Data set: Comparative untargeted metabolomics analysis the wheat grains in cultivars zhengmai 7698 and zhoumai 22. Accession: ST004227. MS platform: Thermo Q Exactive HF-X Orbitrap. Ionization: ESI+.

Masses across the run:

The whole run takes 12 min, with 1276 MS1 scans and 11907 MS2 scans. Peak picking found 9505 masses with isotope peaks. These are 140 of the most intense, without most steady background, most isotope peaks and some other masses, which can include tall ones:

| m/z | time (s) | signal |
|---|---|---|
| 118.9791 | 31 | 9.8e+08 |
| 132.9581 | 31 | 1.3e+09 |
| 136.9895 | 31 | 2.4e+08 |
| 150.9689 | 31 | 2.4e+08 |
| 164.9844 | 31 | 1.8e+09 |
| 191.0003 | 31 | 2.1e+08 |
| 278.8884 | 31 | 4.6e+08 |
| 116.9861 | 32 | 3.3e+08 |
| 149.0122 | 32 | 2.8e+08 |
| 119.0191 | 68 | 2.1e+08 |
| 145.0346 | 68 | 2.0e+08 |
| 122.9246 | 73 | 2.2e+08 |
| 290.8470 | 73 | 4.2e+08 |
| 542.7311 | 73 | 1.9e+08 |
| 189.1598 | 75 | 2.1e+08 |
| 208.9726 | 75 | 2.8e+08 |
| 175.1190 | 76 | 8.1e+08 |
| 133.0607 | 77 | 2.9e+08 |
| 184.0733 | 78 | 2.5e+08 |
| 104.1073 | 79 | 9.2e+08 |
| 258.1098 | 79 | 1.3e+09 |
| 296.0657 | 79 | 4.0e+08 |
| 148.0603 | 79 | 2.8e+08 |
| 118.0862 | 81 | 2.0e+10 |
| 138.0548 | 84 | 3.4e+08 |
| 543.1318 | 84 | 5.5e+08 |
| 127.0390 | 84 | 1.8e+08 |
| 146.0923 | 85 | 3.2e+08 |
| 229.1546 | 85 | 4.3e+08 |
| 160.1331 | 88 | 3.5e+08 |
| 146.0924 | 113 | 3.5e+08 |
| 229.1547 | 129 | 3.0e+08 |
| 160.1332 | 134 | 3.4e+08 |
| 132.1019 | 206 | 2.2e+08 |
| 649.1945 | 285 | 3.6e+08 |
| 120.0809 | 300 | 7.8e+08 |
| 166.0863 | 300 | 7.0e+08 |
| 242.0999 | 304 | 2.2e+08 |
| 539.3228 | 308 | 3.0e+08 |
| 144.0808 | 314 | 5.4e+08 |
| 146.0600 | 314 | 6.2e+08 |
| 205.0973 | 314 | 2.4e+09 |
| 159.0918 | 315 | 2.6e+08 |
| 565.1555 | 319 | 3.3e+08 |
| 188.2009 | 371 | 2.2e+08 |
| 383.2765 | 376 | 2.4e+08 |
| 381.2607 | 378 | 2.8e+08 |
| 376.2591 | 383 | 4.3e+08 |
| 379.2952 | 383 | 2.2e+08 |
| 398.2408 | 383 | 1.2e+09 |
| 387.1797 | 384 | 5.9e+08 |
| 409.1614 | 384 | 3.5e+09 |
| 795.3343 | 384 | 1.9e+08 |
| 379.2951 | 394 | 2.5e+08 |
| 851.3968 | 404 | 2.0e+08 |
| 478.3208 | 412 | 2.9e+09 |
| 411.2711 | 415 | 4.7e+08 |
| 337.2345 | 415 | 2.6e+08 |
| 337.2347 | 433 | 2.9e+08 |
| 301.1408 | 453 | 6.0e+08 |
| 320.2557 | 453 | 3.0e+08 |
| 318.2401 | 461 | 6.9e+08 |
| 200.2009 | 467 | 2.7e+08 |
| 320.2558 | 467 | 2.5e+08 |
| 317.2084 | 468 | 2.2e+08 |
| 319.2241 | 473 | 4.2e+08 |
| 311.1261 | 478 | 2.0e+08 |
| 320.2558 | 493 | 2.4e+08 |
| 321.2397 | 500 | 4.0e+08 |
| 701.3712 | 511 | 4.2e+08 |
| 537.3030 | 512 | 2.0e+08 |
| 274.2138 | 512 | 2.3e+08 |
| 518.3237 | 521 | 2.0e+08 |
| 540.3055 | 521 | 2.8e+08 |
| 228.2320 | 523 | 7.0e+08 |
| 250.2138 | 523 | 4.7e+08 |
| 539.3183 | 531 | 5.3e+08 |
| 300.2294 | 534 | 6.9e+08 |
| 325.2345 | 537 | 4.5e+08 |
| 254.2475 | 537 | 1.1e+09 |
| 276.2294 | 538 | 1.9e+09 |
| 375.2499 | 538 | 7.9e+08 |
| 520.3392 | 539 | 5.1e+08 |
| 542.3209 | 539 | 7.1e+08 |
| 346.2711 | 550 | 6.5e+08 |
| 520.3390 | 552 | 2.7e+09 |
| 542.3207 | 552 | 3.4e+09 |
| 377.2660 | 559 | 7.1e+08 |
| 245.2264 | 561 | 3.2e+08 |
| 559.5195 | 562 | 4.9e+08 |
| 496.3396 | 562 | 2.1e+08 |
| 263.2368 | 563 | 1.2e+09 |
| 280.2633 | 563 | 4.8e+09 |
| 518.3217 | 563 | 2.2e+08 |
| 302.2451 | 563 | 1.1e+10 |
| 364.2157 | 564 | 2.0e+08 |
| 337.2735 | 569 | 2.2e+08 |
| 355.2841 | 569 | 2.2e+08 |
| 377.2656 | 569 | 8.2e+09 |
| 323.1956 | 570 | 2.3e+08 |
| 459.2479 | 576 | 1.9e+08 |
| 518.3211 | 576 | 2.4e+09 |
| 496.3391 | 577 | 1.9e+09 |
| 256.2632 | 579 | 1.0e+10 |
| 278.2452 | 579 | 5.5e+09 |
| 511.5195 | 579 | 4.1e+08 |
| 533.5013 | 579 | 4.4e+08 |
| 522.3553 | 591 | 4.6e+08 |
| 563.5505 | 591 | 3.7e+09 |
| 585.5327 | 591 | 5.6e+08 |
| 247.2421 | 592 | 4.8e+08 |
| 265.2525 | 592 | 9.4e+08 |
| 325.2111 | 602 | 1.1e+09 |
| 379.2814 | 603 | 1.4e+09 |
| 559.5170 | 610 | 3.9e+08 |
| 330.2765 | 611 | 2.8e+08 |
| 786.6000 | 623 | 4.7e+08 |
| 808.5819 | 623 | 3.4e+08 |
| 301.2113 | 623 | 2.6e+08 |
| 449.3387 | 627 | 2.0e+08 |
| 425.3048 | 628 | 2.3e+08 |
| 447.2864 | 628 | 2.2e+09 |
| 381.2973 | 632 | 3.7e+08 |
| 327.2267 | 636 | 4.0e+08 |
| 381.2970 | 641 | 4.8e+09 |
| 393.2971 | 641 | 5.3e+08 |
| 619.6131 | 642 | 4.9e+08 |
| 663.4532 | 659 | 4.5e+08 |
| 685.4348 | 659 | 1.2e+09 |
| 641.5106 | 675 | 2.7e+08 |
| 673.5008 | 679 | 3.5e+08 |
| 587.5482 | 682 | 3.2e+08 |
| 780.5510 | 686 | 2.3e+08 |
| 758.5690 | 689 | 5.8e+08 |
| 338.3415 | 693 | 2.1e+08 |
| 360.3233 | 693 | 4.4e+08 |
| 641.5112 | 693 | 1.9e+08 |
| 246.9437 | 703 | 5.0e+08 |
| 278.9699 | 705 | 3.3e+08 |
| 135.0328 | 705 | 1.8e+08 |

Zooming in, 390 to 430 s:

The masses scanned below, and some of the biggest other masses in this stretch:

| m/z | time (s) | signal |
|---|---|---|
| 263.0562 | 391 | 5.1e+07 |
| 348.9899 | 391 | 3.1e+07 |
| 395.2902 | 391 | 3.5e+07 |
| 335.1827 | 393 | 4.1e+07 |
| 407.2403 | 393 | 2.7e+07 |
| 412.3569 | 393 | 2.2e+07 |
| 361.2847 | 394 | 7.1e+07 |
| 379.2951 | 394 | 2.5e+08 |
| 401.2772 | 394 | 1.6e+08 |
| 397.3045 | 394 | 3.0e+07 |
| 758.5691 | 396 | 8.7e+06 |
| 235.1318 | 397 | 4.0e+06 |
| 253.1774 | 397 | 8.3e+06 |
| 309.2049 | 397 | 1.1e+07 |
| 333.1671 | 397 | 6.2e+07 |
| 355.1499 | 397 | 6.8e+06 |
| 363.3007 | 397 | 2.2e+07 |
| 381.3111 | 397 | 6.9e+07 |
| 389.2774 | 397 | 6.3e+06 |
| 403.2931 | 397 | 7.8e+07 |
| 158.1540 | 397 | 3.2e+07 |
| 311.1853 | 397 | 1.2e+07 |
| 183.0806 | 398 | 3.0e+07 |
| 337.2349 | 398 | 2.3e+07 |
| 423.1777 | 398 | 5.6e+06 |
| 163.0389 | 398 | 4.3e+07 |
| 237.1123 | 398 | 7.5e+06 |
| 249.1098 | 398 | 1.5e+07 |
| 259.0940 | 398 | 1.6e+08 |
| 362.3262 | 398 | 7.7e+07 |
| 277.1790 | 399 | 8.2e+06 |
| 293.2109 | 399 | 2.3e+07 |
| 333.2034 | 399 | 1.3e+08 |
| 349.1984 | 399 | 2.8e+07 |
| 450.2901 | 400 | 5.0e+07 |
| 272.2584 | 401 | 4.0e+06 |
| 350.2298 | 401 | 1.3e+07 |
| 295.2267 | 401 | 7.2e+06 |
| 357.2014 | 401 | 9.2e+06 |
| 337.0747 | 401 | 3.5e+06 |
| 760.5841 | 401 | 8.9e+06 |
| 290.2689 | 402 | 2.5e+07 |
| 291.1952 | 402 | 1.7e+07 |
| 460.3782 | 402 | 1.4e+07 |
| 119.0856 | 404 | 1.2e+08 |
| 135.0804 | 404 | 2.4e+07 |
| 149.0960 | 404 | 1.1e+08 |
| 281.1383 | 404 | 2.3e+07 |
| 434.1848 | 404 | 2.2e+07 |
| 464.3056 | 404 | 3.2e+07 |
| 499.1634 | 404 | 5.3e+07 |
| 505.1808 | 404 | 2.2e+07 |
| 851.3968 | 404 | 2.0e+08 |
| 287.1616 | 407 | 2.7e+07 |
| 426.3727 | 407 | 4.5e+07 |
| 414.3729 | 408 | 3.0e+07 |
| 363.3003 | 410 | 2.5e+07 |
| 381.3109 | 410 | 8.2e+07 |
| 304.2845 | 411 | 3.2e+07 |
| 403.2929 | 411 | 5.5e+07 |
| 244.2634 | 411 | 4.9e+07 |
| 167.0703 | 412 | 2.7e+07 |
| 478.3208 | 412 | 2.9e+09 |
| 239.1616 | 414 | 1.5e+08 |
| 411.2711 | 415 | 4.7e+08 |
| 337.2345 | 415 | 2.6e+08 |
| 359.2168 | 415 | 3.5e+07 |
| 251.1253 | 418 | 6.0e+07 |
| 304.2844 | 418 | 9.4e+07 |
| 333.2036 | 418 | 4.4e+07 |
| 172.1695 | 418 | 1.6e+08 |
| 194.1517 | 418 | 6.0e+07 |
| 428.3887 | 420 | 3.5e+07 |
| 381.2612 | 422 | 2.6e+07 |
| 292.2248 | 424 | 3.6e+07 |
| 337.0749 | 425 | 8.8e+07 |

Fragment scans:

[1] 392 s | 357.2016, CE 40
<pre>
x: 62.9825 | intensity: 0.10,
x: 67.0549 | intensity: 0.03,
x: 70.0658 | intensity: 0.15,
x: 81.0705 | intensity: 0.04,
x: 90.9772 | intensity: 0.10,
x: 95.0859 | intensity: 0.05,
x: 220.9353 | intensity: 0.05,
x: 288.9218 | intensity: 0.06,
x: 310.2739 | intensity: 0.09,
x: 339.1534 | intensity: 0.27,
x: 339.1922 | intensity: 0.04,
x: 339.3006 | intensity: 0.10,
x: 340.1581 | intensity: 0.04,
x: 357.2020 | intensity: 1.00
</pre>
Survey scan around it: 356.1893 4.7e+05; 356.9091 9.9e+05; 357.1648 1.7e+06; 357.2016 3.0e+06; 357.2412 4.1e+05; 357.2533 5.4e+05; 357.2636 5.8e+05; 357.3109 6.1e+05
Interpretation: Ion formula probably C17H29N2O6+. This spectrum alone may not be enough to confirm it. The spectrum may be mixed.

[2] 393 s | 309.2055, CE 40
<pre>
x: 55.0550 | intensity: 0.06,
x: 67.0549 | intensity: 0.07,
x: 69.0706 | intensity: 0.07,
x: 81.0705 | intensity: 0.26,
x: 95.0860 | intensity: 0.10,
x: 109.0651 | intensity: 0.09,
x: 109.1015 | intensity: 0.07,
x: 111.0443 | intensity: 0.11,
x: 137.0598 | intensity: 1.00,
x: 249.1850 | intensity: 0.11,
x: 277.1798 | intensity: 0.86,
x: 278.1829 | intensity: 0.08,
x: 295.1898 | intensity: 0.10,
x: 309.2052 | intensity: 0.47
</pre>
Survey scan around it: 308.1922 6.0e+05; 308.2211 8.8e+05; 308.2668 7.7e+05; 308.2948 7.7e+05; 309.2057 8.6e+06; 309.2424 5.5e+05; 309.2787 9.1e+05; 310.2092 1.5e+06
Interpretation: Ion C18H29O4+, likely [M+H]+ of C18H28O4; structure open. Confidence 0.79.
Fragment ions: 309.2052: C18H29O4+ precursor; 277.1798: C17H25O3+ (CH4O lost); 249.1850: C16H25O2+ (C2H4O2 lost); 137.0598: C8H9O2+; 111.0443: C6H7O2+; 109.1015: C8H13+; 109.0651: C7H9O+; 95.0860: C7H11+; 81.0705: C6H9+; 69.0706: C5H9+; 67.0549: C5H7+; 55.0550: C4H7+

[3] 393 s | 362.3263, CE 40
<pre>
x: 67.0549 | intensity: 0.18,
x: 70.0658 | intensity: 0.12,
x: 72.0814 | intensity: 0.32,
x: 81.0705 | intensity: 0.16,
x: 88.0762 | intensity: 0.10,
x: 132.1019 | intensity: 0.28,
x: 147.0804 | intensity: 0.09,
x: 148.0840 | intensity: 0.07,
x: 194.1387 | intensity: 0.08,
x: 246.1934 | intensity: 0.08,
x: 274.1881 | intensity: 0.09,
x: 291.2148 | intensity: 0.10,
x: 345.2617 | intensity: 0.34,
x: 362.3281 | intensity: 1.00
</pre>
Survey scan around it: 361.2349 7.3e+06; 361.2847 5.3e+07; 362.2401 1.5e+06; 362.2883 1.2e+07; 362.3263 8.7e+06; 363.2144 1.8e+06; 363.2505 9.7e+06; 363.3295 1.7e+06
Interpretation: Ion C20H44NO4+, likely [M]+ of C20H44NO4; structure open. A better scan would help confirm this. Confidence 0.91. The spectrum may be mixed.
Candidates for C20H44NO4 [M]+, with the chance of each: CCCCCCCCCCCC[N+](CCO)(CCO)CCOCCO (in silico), p=0.17; not listed, p=0.83
Fragment ions: 362.3281: C20H44NO4+ precursor; 194.1387: C8H20NO4+; 132.1019: C6H14NO2+; 88.0762: C4H10NO+; 81.0705: C6H9+; 72.0814: C4H10N+; 70.0658: C4H8N+; 67.0549: C5H7+

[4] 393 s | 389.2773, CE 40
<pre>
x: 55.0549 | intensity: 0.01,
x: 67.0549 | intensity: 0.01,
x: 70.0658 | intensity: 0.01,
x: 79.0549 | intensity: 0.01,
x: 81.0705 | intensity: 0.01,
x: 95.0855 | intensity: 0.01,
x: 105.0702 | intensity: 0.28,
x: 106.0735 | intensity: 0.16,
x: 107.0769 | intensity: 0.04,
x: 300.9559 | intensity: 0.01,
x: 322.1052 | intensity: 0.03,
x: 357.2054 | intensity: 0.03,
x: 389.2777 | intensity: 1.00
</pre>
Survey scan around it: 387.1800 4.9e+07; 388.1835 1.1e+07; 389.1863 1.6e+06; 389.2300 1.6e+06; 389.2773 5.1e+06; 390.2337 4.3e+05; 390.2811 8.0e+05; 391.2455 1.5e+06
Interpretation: By mass alone: 105.0702 C8H9+. Tentative formulas, best first: C21H38N2NaO3+, score 0.11.

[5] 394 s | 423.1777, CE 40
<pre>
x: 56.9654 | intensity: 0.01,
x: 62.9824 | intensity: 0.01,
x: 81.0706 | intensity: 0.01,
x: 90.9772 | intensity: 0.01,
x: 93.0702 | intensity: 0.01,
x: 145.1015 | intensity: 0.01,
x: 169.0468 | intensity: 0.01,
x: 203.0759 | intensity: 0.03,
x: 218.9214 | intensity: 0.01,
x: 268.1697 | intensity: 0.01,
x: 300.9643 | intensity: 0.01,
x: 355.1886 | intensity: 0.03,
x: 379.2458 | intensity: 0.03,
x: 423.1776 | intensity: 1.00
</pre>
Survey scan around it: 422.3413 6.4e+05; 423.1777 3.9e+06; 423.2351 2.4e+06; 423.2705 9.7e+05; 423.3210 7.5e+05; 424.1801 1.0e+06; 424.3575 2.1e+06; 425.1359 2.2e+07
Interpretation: Ion formula probably C23H28NaO6+. The spectrum may be mixed.

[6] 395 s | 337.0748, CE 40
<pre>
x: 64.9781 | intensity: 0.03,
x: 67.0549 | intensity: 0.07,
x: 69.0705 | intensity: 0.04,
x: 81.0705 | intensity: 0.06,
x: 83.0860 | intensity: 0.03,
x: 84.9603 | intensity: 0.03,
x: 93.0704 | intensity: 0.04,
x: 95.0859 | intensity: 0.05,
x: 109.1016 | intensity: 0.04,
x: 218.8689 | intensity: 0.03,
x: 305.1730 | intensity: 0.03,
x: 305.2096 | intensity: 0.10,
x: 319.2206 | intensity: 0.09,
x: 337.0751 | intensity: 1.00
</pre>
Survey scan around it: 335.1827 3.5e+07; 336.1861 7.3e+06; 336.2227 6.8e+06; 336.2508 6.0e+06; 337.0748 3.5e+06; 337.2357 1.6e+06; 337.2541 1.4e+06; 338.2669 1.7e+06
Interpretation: By mass alone: 109.1016 C8H13+, 95.0859 C7H11+, 93.0704 C7H9+, 83.0860 C6H11+, 81.0705 C6H9+, 69.0705 C5H9+, 67.0549 C5H7+. The spectrum may be mixed.

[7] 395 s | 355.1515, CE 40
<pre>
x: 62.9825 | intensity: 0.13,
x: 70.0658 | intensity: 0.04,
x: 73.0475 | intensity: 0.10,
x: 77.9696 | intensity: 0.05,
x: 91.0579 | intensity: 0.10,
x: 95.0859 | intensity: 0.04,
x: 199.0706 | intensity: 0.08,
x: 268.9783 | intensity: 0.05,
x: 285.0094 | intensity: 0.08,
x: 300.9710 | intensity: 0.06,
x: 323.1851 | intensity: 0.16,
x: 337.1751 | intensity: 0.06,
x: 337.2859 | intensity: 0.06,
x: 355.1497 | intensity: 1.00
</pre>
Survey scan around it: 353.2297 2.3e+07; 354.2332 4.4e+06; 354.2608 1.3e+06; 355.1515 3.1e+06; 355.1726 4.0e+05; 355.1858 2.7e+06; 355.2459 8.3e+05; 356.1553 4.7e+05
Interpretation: By mass alone: 95.0859 C7H11+, 70.0658 C4H8N+. Possible markers: 70.0658 (proline immonium). The spectrum may be mixed.

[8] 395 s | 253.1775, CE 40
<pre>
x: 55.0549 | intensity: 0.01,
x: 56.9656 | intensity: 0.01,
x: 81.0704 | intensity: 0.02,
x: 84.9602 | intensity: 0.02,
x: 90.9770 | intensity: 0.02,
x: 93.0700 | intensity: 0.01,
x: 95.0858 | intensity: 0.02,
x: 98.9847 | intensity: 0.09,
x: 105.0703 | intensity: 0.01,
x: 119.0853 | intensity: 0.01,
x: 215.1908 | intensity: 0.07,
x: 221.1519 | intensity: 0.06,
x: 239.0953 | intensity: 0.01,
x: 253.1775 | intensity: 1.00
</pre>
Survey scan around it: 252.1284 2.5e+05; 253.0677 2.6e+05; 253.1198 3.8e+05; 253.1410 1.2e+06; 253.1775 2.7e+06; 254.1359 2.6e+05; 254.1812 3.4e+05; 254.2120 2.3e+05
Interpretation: Neutral losses: CH4O to 221.1519. By mass alone: 55.0549 C4H7+.

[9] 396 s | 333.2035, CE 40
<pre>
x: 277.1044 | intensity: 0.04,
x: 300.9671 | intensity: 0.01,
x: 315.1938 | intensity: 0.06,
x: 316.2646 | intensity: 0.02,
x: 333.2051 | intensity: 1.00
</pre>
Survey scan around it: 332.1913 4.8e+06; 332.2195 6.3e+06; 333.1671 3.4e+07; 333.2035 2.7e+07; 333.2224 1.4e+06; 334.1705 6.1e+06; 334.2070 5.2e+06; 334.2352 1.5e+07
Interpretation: Ion formula probably C18H30NaO4+. The spectrum may be mixed.

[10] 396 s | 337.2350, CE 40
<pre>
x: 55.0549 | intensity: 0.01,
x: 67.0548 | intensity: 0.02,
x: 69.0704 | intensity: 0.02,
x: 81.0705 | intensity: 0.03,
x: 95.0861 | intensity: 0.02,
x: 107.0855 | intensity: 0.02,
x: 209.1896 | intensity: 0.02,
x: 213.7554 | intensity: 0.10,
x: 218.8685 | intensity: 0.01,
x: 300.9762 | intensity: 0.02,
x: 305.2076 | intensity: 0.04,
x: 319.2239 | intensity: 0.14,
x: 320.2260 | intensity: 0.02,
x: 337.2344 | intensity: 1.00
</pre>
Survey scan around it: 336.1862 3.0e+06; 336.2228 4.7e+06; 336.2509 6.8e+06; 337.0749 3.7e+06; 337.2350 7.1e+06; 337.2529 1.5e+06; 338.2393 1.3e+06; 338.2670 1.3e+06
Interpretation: Ion C18H34NaO4+, likely [M+Na]+ of C18H34O4; structure open. Confidence 0.92.
Fragment ions: 337.2344: C18H34NaO4+ precursor; 319.2239: C18H32NaO3+ (H2O lost); 209.1896: C14H25O+; 107.0855: C8H11+; 95.0861: C7H11+; 81.0705: C6H9+; 69.0704: C5H9+; 67.0548: C5H7+; 55.0549: C4H7+

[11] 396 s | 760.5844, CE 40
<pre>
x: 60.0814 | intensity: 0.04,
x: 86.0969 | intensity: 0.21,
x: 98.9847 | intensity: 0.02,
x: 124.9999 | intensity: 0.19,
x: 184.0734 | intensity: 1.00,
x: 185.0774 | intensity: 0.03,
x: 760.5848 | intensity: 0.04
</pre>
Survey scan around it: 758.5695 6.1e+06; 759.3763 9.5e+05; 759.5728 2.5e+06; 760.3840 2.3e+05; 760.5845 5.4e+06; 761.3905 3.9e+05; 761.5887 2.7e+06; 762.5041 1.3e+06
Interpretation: PC 34:1, C42H82NO8P, [M+H]+; phosphatidylcholine by its class-specific fragments.
Fragment ions: 760.5848: C42H83NO8P+ precursor; 184.0734: C5H15NO4P+; 124.9999: C2H6O4P+; 86.0969: C5H12N+

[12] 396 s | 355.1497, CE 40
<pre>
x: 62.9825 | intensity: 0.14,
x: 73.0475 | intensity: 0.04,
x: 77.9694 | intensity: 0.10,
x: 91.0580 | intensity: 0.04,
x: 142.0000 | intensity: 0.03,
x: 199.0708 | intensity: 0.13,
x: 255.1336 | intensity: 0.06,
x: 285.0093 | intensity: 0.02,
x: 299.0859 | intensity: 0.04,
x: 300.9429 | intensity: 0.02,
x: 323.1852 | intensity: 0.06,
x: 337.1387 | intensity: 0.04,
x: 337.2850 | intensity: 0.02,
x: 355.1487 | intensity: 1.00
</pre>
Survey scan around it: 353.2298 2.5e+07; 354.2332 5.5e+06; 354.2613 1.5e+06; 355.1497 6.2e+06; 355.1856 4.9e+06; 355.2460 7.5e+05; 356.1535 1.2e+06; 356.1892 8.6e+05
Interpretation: Not annotated. The spectrum may be mixed.

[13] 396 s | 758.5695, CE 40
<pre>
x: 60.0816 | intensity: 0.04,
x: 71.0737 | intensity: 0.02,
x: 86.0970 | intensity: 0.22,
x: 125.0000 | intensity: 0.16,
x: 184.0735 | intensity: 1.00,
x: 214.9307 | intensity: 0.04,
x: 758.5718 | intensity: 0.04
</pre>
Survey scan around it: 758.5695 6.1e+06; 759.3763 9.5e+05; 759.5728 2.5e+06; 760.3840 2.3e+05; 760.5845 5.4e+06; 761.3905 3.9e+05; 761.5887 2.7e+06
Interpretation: Level 3: PC 34:2 | C42H80NO8P | [M+H]+. Sum composition; the individual chains are not resolved.
Fragment ions: 758.5718: C42H81NO8P+ precursor; 184.0735: C5H15NO4P+; 125.0000: C2H6O4P+; 86.0970: C5H12N+; 60.0816: C3H10N+

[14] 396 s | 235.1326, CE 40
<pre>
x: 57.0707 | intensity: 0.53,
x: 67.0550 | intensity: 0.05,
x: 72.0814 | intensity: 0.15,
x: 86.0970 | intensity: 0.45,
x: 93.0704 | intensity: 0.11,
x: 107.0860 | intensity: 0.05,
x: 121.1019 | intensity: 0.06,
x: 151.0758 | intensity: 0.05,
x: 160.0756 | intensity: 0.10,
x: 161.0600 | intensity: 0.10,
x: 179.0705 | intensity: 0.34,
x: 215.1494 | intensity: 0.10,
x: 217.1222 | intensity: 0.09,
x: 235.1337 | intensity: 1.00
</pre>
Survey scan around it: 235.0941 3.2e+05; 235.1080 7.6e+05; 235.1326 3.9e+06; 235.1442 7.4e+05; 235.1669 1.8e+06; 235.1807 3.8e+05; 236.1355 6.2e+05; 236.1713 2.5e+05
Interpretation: Neutral losses: C4H8 to 179.0705. By mass alone: 121.1019 C9H13+, 107.0860 C8H11+, 93.0704 C7H9+, 86.0970 C5H12N+, 72.0814 C4H10N+, 67.0550 C5H7+, 57.0707 C4H9+. Possible markers: 86.0970 (leucine or isoleucine immonium). The spectrum may be mixed.

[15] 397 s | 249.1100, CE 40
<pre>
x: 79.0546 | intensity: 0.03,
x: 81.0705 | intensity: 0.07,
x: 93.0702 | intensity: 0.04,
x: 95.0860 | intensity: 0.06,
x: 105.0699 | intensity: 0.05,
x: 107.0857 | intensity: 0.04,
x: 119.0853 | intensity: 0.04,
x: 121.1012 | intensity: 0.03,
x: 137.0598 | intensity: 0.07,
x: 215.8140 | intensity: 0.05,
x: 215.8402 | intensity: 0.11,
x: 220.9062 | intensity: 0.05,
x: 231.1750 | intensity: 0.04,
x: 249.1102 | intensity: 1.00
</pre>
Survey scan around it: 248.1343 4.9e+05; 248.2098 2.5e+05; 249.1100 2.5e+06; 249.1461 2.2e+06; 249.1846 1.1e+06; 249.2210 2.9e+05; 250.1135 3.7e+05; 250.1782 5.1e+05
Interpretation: Ion C12H18NaO4+, likely [M+Na]+ of C12H18O4; structure open. A better scan would help confirm this. Confidence 0.87. The spectrum may be mixed.
Fragment ions: 249.1102: C12H18NaO4+ precursor; 137.0598: C8H9O2+; 121.1012: C9H13+; 119.0853: C9H11+; 107.0857: C8H11+; 105.0699: C8H9+; 95.0860: C7H11+; 93.0702: C7H9+; 81.0705: C6H9+; 79.0546: C6H7+

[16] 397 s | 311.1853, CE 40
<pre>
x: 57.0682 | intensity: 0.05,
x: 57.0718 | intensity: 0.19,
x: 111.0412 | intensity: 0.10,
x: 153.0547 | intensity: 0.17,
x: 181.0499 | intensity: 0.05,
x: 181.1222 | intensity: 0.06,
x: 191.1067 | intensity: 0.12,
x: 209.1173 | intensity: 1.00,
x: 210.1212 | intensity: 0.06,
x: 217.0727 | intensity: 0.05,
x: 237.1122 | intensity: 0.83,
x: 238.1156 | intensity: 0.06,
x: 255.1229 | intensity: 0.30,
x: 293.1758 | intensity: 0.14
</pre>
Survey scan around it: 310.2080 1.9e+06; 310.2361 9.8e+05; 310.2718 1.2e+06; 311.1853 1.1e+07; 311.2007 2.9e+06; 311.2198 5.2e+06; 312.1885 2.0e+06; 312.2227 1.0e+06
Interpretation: Ion C17H27O5+, likely [M+H]+ of C17H26O5; structure open. Confidence 0.87.
Fragment ions: 293.1758: C17H25O4+ (H2O lost); 255.1229: C13H19O5+ (C4H8 lost); 237.1122: C13H17O4+ (C4H10O lost); 209.1173: C12H17O3+; 191.1067: C12H15O2+; 181.1222: C11H17O2+; 181.0499: C9H9O4+; 153.0547: C8H9O3+

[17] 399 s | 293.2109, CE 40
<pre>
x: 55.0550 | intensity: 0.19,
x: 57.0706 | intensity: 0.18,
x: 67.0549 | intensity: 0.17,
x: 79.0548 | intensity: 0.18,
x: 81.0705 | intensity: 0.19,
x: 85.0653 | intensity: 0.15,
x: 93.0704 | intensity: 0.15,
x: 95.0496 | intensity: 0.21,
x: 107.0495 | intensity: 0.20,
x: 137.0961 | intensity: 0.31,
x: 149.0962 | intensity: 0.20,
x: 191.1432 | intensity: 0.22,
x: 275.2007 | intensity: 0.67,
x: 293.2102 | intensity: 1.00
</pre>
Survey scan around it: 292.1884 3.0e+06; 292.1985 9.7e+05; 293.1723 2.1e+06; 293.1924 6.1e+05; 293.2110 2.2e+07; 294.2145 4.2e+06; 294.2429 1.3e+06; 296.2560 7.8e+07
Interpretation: Composition C18H29O3+; not identified further. Confidence 0.99. Class: Fatty Acyls.
Fragment ions: 293.2102: C18H29O3+ precursor; 275.2007: C18H27O2+ (H2O lost); 191.1432: C13H19O+; 149.0962: C10H13O+; 137.0961: C9H13O+; 107.0495: C7H7O+; 95.0496: C6H7O+; 93.0704: C7H9+; 85.0653: C5H9O+; 81.0705: C6H9+; 79.0548: C6H7+; 67.0549: C5H7+; 57.0706: C4H9+; 55.0550: C4H7+

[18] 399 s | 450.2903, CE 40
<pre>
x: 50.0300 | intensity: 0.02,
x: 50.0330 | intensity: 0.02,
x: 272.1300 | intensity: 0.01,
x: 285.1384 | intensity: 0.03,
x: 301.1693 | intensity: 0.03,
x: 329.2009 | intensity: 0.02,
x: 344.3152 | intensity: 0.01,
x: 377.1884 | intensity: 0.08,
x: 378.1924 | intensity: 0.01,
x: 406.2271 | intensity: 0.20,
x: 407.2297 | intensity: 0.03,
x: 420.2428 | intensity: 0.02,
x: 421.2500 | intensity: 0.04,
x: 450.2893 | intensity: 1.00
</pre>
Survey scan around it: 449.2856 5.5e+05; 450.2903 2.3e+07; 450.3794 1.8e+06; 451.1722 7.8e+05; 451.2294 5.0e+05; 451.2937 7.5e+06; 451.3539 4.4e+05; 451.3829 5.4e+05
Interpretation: Composition C31H36N3+; not identified further. Confidence 0.93. Class: Benzene and substituted derivatives.
Fragment ions: 450.2893: C31H36N3+ precursor; 420.2428: C29H30N3+ (C2H6 lost); 406.2271: C28H28N3+ (C3H8 lost); 329.2009: C23H25N2+; 285.1384: C20H17N2+

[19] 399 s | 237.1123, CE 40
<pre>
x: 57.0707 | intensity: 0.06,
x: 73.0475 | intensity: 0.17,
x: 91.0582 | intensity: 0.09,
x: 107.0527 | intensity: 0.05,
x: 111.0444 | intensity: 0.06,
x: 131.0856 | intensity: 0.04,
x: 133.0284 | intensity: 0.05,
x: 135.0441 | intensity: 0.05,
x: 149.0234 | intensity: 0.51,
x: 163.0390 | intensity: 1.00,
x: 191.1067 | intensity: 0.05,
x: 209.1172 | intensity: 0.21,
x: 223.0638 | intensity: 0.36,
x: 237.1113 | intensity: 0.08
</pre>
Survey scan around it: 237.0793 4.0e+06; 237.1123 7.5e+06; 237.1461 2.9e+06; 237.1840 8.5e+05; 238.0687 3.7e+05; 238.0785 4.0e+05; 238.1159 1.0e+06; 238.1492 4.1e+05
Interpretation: Ion C13H17O4+, likely [M+H]+ of C13H16O4; structure open. Confidence 0.98.
Fragment ions: 237.1113: C13H17O4+ precursor; 209.1172: C12H17O3+ (CO lost); 191.1067: C12H15O2+ (CH2O2 lost); 163.0390: C9H7O3+ (C4H10O lost); 149.0234: C8H5O3+ (C5H12O lost); 135.0441: C8H7O2+; 133.0284: C8H5O2+; 131.0856: C10H11+; 111.0444: C6H7O2+; 57.0707: C4H9+

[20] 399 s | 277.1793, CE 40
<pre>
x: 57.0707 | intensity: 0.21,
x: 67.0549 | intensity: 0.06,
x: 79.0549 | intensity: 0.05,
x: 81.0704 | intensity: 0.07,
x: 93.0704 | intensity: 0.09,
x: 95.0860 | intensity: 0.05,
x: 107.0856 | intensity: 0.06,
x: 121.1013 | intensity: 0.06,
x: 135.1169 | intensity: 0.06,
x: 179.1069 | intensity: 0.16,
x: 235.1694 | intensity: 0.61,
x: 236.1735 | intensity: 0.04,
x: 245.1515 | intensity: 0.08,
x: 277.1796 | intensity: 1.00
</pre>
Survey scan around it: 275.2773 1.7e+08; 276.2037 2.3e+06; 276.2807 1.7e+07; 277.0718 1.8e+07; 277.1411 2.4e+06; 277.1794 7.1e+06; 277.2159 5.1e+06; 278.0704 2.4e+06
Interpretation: Elutes with scan 2, whose fragments include this mass, so it may be a piece formed before the scan. Going by this scan only: Composition C17H25O3+; not identified further. Confidence 1.00.
Fragment ions: 277.1796: C17H25O3+ precursor; 235.1694: C15H23O2+ (C2H2O lost); 179.1069: C11H15O2+ (C6H10O lost); 135.1169: C10H15+; 121.1013: C9H13+; 107.0856: C8H11+; 95.0860: C7H11+; 93.0704: C7H9+; 81.0704: C6H9+; 79.0549: C6H7+; 67.0549: C5H7+; 57.0707: C4H9+

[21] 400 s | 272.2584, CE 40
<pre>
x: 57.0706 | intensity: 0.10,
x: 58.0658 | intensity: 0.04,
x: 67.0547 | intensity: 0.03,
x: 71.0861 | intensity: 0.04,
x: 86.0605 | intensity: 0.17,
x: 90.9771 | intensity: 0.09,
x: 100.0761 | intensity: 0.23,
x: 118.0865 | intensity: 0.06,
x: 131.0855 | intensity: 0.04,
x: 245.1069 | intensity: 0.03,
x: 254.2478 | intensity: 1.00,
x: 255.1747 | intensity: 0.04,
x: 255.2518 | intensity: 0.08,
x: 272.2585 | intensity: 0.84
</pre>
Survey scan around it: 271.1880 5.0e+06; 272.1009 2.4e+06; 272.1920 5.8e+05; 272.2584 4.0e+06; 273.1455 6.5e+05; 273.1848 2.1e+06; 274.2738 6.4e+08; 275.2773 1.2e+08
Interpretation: Ion C16H34NO2+, likely [M+H]+ of C16H33NO2; structure open. Confidence 0.77.
Candidates for C16H33NO2 [M+H]+, with the chance of each: CCCCCCCCCCCCN1CCOC(O)C1 (in silico), p=0.11; not listed, p=0.89
Fragment ions: 272.2585: C16H34NO2+ precursor; 254.2478: C16H32NO+ (H2O lost); 118.0865: C5H12NO2+; 100.0761: C5H10NO+; 86.0605: C4H8NO+; 71.0861: C5H11+; 58.0658: C3H8N+; 57.0706: C4H9+

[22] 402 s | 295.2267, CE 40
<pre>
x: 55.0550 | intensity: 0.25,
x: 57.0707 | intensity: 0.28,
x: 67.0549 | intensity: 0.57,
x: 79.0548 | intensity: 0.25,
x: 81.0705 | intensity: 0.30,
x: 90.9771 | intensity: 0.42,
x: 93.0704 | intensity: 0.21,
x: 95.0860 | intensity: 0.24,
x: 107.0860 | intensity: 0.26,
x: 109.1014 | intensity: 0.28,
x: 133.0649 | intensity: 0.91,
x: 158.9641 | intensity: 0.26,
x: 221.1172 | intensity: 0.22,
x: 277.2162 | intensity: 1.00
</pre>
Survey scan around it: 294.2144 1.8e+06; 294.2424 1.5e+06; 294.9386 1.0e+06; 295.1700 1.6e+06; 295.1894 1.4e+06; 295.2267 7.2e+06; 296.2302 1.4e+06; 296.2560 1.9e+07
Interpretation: Composition C18H31O3+; not identified further. Confidence 0.99.
Fragment ions: 277.2162: C18H29O2+ (H2O lost); 133.0649: C9H9O+; 109.1014: C8H13+; 107.0860: C8H11+; 95.0860: C7H11+; 93.0704: C7H9+; 81.0705: C6H9+; 79.0548: C6H7+; 67.0549: C5H7+; 57.0707: C4H9+; 55.0550: C4H7+

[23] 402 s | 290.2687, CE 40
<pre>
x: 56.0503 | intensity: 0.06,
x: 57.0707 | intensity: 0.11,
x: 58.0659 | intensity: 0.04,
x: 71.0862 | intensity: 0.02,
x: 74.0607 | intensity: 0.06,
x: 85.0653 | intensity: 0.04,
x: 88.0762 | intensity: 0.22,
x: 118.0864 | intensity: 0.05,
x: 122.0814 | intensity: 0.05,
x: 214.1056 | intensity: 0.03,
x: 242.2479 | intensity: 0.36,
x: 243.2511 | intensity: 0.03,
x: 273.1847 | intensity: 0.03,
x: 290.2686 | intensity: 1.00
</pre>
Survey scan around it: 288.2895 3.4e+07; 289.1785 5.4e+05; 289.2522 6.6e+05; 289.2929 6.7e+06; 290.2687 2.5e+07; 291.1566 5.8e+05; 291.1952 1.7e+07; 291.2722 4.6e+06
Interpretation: Composition C16H36NO3+; not identified further. Confidence 0.99. Class: Organonitrogen compounds.
Fragment ions: 290.2686: C16H36NO3+ precursor; 242.2479: C15H32NO+ (CH4O2 lost); 122.0814: C4H12NO3+; 118.0864: C5H12NO2+; 88.0762: C4H10NO+; 85.0653: C5H9O+; 74.0607: C3H8NO+; 71.0862: C5H11+; 58.0659: C3H8N+; 57.0707: C4H9+; 56.0503: C3H6N+

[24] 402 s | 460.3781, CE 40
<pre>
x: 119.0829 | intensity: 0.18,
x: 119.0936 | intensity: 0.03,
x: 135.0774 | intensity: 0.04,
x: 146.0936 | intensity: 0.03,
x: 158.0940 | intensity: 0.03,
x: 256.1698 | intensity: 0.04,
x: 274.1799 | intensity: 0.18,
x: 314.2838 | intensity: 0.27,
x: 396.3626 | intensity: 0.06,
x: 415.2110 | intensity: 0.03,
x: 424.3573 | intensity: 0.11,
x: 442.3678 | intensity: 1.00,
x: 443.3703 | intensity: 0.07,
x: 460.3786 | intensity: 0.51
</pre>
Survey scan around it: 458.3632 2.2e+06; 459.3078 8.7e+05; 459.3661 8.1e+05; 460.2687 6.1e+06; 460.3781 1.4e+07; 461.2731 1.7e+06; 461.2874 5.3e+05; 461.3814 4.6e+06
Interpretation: Ion C29H50NO3+, likely [M+H]+ of C29H49NO3; structure open. Confidence 0.75.
Fragment ions: 460.3786: C29H50NO3+ precursor; 442.3678: C29H48NO2+ (H2O lost); 424.3573: C29H46NO+ (2 H2O lost); 396.3626: C28H46N+ (CH2O2 + H2O lost); 314.2838: C22H36N+; 274.1799: C17H24NO2+

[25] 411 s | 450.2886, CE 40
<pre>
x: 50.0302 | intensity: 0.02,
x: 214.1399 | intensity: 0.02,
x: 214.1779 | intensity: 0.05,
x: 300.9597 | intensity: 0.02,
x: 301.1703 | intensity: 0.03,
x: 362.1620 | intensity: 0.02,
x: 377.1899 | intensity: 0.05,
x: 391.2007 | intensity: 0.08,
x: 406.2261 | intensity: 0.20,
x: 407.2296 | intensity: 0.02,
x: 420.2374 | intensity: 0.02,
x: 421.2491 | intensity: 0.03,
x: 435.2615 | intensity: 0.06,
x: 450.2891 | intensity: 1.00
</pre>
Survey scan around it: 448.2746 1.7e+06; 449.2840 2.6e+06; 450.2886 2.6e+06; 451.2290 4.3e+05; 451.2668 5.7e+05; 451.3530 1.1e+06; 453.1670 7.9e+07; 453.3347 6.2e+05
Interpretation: Ion formula probably C31H36N3+. A better scan would help confirm this.

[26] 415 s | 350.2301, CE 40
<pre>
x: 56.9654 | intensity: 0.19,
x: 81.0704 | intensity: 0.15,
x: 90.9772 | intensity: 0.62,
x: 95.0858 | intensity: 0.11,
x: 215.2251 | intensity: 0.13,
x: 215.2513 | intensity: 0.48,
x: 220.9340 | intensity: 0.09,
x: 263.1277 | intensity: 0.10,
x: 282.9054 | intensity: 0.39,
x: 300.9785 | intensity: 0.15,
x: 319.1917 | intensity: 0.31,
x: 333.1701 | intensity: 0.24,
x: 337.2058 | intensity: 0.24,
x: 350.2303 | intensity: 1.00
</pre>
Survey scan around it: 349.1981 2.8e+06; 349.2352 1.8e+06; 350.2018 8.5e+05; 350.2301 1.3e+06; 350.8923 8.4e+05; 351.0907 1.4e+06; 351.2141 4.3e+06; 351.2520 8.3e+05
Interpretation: Ion formula probably C18H33NNaO4+. This ion alone may not settle the call. The spectrum may be mixed.

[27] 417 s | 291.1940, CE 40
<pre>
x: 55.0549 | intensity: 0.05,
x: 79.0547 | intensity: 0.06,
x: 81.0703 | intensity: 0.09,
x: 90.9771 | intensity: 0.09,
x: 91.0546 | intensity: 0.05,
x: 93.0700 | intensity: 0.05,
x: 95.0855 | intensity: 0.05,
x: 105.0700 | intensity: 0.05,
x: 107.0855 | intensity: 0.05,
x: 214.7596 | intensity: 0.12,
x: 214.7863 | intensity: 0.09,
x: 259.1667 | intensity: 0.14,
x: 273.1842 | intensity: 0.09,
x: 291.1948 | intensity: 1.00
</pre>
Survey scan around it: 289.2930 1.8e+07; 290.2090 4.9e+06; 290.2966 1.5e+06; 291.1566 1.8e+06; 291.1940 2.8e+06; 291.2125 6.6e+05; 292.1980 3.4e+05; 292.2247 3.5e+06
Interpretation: Ion formula probably C18H27O3+. Confidence 0.70. The spectrum may be mixed.
Fragment ions: 291.1948: C18H27O3+ precursor; 107.0855: C8H11+; 105.0700: C8H9+; 95.0855: C7H11+; 93.0700: C7H9+; 91.0546: C7H7+; 81.0703: C6H9+; 79.0547: C6H7+; 55.0549: C4H7+

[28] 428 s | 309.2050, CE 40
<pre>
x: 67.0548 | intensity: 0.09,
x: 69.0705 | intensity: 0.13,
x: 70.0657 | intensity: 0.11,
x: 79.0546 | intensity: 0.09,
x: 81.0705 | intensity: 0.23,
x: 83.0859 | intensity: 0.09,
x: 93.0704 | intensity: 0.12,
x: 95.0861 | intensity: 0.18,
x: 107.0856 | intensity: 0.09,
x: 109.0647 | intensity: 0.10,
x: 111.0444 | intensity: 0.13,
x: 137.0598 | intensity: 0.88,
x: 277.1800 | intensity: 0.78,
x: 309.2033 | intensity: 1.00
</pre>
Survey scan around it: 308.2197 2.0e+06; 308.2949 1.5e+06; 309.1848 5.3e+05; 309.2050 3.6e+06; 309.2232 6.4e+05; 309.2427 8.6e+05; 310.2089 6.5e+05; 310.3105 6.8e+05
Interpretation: Neutral losses: CH4O to 277.1800. By mass alone: 111.0444 C6H7O2+, 107.0856 C8H11+, 95.0861 C7H11+, 93.0704 C7H9+, 83.0859 C6H11+, 81.0705 C6H9+, 79.0546 C6H7+, 70.0657 C4H8N+, 69.0705 C5H9+, 67.0548 C5H7+.

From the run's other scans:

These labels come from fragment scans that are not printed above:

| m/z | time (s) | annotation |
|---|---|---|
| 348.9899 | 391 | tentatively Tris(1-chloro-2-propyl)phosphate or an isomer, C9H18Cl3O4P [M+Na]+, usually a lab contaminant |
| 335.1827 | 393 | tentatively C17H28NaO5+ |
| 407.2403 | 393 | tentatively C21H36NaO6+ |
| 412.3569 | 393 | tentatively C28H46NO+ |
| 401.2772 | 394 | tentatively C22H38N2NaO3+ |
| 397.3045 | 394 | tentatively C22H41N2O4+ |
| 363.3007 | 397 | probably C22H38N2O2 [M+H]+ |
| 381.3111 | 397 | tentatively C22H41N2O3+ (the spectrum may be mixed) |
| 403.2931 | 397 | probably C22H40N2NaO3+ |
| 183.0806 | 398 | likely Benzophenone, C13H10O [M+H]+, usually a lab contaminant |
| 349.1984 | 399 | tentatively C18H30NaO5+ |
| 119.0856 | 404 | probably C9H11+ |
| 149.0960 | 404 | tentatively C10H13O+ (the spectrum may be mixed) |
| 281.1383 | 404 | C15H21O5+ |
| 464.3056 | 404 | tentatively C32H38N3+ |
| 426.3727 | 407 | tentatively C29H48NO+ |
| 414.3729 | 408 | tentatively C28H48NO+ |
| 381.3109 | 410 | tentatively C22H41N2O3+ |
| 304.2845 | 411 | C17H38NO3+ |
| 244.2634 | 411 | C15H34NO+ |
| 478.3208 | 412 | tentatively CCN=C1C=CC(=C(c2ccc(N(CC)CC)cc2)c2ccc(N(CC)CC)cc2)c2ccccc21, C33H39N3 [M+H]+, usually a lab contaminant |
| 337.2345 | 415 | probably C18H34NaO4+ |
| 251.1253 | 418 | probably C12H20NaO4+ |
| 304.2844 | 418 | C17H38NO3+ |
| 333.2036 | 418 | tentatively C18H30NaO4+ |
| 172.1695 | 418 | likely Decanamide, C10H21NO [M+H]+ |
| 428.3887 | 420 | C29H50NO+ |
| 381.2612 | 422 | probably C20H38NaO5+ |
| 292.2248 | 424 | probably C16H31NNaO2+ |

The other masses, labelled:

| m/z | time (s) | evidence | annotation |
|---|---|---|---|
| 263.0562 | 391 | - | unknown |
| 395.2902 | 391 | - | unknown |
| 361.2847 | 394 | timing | probably [M+H-2H2O]+ of the molecule that gives 397.3045 (tentatively C22H40N2O4) |
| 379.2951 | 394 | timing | probably [M+H-H2O]+ of the molecule that gives 397.3045 (tentatively C22H40N2O4) |
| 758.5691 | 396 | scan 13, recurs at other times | PC 34:2, C42H80NO8P [M+H]+ (perhaps background, or a peak's tail) |
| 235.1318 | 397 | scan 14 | unknown |
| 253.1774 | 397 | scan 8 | unknown |
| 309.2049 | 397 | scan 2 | probably C18H28O4 [M+H]+ |
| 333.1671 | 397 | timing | probably [M+Na]+ of the molecule that gives 311.1853 (C17H26O5) |
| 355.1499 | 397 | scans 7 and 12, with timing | probably [M+2Na-H]+ of the molecule that gives 311.1853 (C17H26O5) |
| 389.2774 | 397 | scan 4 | unknown |
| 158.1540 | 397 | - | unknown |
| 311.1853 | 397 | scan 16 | probably C17H26O5 [M+H]+ |
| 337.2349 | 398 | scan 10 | probably C18H34O4 [M+Na]+ |
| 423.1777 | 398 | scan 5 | tentatively C23H28NaO6+ (the spectrum may be mixed) |
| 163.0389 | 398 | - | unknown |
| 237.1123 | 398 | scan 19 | probably C13H16O4 [M+H]+ |
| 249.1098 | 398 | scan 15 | probably C12H18O4 [M+Na]+ (the spectrum may be mixed) |
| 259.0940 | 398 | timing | probably [M+Na]+ of the molecule that gives 237.1123 (C13H16O4) |
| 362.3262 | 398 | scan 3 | probably C20H44NO4 [M]+ (the spectrum may be mixed) |
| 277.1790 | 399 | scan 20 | C17H25O3+ |
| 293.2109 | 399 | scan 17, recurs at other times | C18H29O3+ (perhaps background, or a peak's tail) |
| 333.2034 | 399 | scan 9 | tentatively C18H30NaO4+ (the spectrum may be mixed) |
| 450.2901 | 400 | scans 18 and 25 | C31H36N3+ |
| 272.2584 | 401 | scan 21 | probably C16H33NO2 [M+H]+ |
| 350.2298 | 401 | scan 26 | tentatively C18H33NNaO4+ (the spectrum may be mixed) |
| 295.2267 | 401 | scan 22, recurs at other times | C18H31O3+ (perhaps background, or a peak's tail) |
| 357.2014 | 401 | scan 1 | tentatively C17H29N2O6+ (the spectrum may be mixed) |
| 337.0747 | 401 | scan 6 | unknown |
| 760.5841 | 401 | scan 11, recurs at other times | PC 34:1, C42H82NO8P [M+H]+ (perhaps background, or a peak's tail) |
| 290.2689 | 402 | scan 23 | C16H36NO3+ |
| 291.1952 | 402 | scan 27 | tentatively C18H27O3+ (the spectrum may be mixed) |
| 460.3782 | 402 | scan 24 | probably C29H49NO3 [M+H]+ |
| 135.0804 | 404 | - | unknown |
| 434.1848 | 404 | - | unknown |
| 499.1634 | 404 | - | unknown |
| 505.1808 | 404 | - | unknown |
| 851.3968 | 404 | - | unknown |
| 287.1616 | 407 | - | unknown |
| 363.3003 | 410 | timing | probably [M+H-H2O]+ of the molecule that gives 381.3109 (tentatively C22H40N2O3) |
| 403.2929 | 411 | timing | probably [M+Na]+ of the molecule that gives 381.3109 (tentatively C22H40N2O3) |
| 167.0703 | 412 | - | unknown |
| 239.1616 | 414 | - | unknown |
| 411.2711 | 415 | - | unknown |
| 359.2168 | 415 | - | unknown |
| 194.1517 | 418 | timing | probably [M+Na]+ of the molecule that gives 172.1695 (likely Decanamide) |
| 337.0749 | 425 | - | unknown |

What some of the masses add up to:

- At 394 s, 3 masses probably come from one molecule, C22H40N2O4: 397.3045 [M+H]+, 379.2951 [M+H-H2O]+ and 361.2847 [M+H-2H2O]+.
- At 397 s, 3 masses probably come from one molecule, C17H26O5: 311.1853 [M+H]+, 333.1671 [M+Na]+ and 355.1499 [M+2Na-H]+.
- At 398 s, 2 masses probably come from one molecule, C13H16O4: 237.1123 [M+H]+ and 259.0940 [M+Na]+.
- At 410 s, 3 masses probably come from one molecule, C22H40N2O3: 381.3109 [M+H]+, 403.2929 [M+Na]+ and 363.3003 [M+H-H2O]+.
- At 418 s, 2 masses probably come from one molecule, likely Decanamide (C10H21NO): 172.1695 [M+H]+ and 194.1517 [M+Na]+.